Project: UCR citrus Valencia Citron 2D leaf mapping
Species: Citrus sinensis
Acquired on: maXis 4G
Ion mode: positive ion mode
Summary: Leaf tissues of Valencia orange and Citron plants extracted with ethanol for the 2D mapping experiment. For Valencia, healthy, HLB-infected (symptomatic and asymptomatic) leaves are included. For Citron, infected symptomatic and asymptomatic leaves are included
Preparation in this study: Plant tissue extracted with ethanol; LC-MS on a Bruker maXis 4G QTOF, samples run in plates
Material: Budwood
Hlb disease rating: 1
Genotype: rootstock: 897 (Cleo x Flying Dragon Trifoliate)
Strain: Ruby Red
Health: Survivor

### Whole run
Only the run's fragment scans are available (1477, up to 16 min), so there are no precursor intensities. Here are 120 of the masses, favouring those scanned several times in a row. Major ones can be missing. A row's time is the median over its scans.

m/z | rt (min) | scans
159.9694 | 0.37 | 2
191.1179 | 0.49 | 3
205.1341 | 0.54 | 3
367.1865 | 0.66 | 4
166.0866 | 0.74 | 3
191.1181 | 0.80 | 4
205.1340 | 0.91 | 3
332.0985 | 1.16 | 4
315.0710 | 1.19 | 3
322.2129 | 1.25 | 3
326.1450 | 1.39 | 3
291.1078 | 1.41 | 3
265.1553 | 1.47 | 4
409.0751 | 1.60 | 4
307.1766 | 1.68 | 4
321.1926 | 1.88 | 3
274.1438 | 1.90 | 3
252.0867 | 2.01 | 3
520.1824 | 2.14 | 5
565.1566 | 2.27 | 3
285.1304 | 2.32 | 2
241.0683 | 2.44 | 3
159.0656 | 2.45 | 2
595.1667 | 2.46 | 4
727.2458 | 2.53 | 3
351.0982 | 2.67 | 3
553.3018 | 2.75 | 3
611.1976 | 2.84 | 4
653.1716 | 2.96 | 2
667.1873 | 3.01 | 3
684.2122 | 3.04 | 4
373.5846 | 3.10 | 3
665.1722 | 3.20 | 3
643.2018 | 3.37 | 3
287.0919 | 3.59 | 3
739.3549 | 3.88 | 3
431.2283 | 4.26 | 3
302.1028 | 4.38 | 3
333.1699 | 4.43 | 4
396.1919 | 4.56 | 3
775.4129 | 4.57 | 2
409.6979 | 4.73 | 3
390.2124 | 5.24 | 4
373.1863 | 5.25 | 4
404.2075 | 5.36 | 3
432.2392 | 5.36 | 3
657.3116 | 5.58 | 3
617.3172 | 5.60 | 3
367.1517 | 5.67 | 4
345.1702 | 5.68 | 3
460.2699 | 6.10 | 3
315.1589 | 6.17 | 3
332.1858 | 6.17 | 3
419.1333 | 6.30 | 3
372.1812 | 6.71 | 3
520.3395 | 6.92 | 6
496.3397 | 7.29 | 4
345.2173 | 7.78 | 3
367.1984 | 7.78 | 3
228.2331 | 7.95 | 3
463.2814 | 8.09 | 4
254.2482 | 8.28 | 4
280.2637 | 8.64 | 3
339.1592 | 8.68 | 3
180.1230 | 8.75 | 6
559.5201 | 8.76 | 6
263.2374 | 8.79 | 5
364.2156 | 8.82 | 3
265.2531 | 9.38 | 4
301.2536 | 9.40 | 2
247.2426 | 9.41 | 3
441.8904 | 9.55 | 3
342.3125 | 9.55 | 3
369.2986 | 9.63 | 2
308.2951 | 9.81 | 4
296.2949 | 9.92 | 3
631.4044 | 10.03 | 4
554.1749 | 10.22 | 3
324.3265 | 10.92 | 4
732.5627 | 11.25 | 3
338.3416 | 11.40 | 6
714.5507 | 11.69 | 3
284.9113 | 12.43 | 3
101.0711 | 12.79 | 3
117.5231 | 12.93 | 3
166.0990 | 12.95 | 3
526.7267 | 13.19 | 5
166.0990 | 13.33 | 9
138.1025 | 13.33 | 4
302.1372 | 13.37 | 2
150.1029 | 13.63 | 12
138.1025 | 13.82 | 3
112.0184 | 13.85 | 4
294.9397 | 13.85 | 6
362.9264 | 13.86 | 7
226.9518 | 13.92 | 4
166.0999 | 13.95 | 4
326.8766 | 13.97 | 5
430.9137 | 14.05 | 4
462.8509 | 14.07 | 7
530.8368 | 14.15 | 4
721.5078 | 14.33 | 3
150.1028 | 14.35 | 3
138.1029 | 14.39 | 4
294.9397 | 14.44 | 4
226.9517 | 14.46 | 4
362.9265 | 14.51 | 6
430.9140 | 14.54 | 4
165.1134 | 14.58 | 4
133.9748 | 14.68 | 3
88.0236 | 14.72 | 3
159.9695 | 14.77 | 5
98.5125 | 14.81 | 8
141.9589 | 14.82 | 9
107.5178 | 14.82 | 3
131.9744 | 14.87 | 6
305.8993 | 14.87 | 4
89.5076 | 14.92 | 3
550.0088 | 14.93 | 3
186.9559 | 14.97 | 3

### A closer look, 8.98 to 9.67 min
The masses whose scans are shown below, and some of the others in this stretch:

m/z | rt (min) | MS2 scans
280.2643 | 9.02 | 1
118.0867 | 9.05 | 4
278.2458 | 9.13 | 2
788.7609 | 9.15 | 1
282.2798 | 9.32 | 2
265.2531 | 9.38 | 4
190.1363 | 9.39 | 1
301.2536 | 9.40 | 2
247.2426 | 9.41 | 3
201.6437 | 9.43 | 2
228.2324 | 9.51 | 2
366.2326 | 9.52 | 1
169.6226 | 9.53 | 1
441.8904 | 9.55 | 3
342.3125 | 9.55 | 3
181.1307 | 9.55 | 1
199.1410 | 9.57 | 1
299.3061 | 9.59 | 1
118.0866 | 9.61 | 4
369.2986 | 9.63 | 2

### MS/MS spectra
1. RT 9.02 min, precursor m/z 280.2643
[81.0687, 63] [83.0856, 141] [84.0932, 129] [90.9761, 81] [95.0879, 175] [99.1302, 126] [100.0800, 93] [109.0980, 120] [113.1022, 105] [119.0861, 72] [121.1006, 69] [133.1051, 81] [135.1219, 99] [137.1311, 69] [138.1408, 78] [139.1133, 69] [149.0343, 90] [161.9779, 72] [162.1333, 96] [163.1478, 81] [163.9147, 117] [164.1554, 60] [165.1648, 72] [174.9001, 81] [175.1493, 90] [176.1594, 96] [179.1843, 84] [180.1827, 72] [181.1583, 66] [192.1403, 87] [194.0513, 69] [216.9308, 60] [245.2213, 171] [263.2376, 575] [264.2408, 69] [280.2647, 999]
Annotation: Best ion formula, uncertain: C18H34NO+.

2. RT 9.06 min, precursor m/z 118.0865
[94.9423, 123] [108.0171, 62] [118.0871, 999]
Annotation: Best ion formula, uncertain: C5H12NO2+.

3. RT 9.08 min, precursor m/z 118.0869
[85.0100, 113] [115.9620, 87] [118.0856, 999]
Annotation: Best ion formula, uncertain: C5H12NO2+.

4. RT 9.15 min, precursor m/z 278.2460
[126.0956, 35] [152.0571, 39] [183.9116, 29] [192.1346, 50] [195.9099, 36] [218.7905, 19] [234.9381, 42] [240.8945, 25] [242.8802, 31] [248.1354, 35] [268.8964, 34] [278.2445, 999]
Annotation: Composition C16H33NNaO+; not identified further. Another ion of the same compound would help confirm this.

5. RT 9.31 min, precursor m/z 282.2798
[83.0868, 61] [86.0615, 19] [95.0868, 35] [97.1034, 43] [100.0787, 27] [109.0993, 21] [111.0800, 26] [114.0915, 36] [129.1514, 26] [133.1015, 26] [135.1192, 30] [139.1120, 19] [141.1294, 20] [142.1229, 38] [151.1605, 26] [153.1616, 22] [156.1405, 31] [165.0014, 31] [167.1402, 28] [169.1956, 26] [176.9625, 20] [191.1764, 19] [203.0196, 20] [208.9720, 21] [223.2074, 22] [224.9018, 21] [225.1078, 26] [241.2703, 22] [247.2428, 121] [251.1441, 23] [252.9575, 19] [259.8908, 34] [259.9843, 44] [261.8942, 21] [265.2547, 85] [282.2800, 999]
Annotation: Composition C18H36NO+; not identified further.

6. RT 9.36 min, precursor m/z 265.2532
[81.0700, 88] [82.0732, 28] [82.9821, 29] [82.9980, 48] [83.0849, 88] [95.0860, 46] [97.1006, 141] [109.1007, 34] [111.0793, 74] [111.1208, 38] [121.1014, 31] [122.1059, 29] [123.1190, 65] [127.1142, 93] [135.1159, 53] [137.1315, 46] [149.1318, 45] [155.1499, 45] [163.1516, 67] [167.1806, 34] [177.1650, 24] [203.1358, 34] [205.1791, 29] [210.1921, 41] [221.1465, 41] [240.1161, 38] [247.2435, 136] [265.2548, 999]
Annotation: A weak lead: FA 18:1, C18H34O2, [M+H-H2O]+.
Peaks: 265.2548: precursor; 247.2435: C18H31+ loss of H2O; 177.1650: C13H21+ loss of C5H12O; 167.1806: C12H23+ loss of C6H10O; 149.1318: C11H17+ loss of C7H16O; 137.1315: C10H17+ loss of C8H16O; 135.1159: C10H15+ loss of C8H18O; 121.1014: C9H13+ loss of C9H20O; 111.0793: C7H11O+ loss of C11H22; 109.1007: C8H13+ loss of C10H20O; 97.1006: C7H13+ loss of C11H20O; 95.0860: C7H11+ loss of C11H22O; 83.0849: C6H11+ loss of C12H22O; 81.0700: C6H9+ loss of C12H24O

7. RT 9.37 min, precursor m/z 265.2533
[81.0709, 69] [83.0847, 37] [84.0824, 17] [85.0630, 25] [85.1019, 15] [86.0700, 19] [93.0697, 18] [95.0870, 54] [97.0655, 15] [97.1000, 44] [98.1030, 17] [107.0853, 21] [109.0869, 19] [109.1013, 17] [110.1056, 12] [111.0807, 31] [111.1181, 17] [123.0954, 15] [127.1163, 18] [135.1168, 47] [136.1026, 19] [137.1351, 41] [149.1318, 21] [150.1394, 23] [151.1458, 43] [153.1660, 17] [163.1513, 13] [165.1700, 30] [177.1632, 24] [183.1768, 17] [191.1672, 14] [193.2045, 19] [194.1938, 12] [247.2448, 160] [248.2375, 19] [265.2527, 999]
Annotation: By mass alone: 135.1168 C10H15+, 111.1181 C8H15+, 109.1013 C8H13+, 97.1000 C7H13+, 95.0870 C7H11+, 85.1019 C6H13+, 83.0847 C6H11+, 81.0709 C6H9+. No confident formula. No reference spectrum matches.

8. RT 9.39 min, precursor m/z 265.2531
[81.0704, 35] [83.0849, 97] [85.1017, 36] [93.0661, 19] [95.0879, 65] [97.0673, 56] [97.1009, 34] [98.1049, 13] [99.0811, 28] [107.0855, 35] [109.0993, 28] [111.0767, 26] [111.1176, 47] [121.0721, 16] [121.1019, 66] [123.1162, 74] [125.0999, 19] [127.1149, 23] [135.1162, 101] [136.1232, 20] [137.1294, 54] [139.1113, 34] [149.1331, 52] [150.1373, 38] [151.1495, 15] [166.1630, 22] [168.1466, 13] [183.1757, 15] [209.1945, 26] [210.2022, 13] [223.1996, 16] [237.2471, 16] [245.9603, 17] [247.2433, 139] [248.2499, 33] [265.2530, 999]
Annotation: Composition C18H33O+; not identified further.
Peaks: 265.2530: precursor; 247.2433: C18H31+ loss of H2O; 183.1757: C12H23O+ loss of C6H10; 151.1495: C11H19+ loss of C7H14O; 149.1331: C11H17+ loss of C7H16O; 139.1113: C9H15O+ loss of C9H18; 135.1162: C10H15+ loss of C8H18O; 123.1162: C9H15+ loss of C9H18O; 121.1019: C9H13+ loss of C9H20O; 111.1176: C8H15+ loss of C10H18O; 107.0855: C8H11+ loss of C10H22O; 99.0811: C6H11O+ loss of C12H22; 97.1009: C7H13+ loss of C11H20O; 85.1017: C6H13+ loss of C12H20O; 83.0849: C6H11+ loss of C12H22O; 81.0704: C6H9+ loss of C12H24O

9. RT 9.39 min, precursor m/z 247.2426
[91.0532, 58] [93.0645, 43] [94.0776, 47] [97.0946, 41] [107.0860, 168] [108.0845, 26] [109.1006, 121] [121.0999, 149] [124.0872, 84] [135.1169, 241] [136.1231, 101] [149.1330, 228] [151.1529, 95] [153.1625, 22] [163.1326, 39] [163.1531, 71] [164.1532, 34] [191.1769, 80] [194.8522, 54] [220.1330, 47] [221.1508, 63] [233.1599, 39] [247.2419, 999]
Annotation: Appears at about the same time as scan 6, and the two masses fit one molecule, C18H34O2, as [M+H-H2O]+ there and [M+H-2H2O]+ here. The ion is then C18H31+.
Peaks: 247.2419: precursor; 153.1625: C11H21+ loss of C7H10; 149.1330: C11H17+ loss of C7H14; 135.1169: C10H15+ loss of C8H16; 121.0999: C9H13+ loss of C9H18; 109.1006: C8H13+ loss of C10H18; 107.0860: C8H11+ loss of C10H20; 91.0532: C7H7+ loss of C11H24

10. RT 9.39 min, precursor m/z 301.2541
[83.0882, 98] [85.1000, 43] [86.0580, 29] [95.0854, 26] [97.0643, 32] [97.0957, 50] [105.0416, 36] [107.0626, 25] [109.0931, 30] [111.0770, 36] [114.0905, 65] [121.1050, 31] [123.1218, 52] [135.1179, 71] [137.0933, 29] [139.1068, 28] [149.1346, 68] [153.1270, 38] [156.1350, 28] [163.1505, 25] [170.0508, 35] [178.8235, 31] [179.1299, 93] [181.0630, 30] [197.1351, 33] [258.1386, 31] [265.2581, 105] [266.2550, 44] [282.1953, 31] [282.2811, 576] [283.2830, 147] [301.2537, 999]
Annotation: By mass alone: 135.1179 C10H15+, 85.1000 C6H13+. No confident formula. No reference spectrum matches.

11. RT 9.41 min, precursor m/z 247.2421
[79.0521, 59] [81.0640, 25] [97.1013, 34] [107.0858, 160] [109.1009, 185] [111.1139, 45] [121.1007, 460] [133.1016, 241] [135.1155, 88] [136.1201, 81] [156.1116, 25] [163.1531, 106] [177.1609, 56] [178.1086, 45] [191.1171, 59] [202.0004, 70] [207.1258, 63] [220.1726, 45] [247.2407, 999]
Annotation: Comes out with scan 6, and the two masses fit one molecule, C18H34O2, as [M+H-H2O]+ there and [M+H-2H2O]+ here. That would make the ion C18H31+.
Peaks: 247.2407: precursor; 135.1155: C10H15+ loss of C8H16; 133.1016: C10H13+ loss of C8H18; 121.1007: C9H13+ loss of C9H18; 109.1009: C8H13+ loss of C10H18; 107.0858: C8H11+ loss of C10H20; 97.1013: C7H13+ loss of C11H18

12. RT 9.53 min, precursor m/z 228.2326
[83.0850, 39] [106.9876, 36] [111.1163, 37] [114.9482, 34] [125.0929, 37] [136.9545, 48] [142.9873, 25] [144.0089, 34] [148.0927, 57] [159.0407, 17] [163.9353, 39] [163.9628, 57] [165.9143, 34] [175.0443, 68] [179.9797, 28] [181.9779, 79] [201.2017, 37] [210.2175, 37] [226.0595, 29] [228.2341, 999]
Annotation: Best ion formula, uncertain: C14H30NO+. This scan alone may not settle the call.

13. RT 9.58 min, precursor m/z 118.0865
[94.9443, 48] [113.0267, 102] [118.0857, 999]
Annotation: Composition C5H12NO2+; not identified further. This scan alone may not settle the call.

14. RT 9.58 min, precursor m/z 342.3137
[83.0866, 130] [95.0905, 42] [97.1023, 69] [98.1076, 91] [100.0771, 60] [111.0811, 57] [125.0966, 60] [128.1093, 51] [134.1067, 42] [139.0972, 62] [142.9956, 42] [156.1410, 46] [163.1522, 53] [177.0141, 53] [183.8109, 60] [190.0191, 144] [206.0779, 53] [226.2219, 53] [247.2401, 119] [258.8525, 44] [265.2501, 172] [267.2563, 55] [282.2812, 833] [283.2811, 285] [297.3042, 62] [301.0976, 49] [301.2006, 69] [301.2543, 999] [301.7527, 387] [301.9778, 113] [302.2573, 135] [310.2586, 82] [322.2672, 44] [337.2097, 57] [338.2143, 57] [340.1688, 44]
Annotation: By mass alone: 100.0771 C5H10NO+, 97.1023 C7H13+, 83.0866 C6H11+. No confident formula. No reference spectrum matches.

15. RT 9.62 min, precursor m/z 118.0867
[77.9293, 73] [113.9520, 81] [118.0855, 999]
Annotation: Composition C5H12NO2+; not identified further. This scan alone may not settle the call.

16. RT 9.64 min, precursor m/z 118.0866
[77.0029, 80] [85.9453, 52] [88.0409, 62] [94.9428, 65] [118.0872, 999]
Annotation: Best ion formula, uncertain: C5H12NO2+.

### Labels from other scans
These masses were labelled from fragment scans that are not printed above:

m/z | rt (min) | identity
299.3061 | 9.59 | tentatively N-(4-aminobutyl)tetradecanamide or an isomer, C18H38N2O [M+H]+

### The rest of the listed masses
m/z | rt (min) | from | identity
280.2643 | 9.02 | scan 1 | tentatively C18H34NO+
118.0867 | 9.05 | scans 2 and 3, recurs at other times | tentatively C5H12NO2+ (perhaps background, or a peak's tail)
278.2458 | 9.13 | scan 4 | probably C16H33NNaO+
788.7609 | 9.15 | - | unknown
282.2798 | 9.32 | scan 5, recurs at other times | probably C18H36NO+ (perhaps background, or a peak's tail)
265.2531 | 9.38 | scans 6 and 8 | tentatively FA 18:1, C18H34O2 [M+H-H2O]+
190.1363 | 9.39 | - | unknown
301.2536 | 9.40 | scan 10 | unknown
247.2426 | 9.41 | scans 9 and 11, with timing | probably [M+H-2H2O]+ of the molecule that gives 265.2531 (tentatively FA 18:1)
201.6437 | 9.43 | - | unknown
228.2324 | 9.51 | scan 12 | tentatively C14H30NO+
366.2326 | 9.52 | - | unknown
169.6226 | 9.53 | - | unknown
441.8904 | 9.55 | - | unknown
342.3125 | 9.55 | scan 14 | unknown
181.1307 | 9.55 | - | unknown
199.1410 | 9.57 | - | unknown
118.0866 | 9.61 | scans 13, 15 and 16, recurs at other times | probably C5H12NO2+ (perhaps background, or a peak's tail)
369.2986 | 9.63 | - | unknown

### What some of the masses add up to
- At 9.38 min, 2 masses probably come from one molecule, tentatively FA 18:1 (C18H34O2): 265.2531 [M+H-H2O]+ and 247.2426 [M+H-2H2O]+.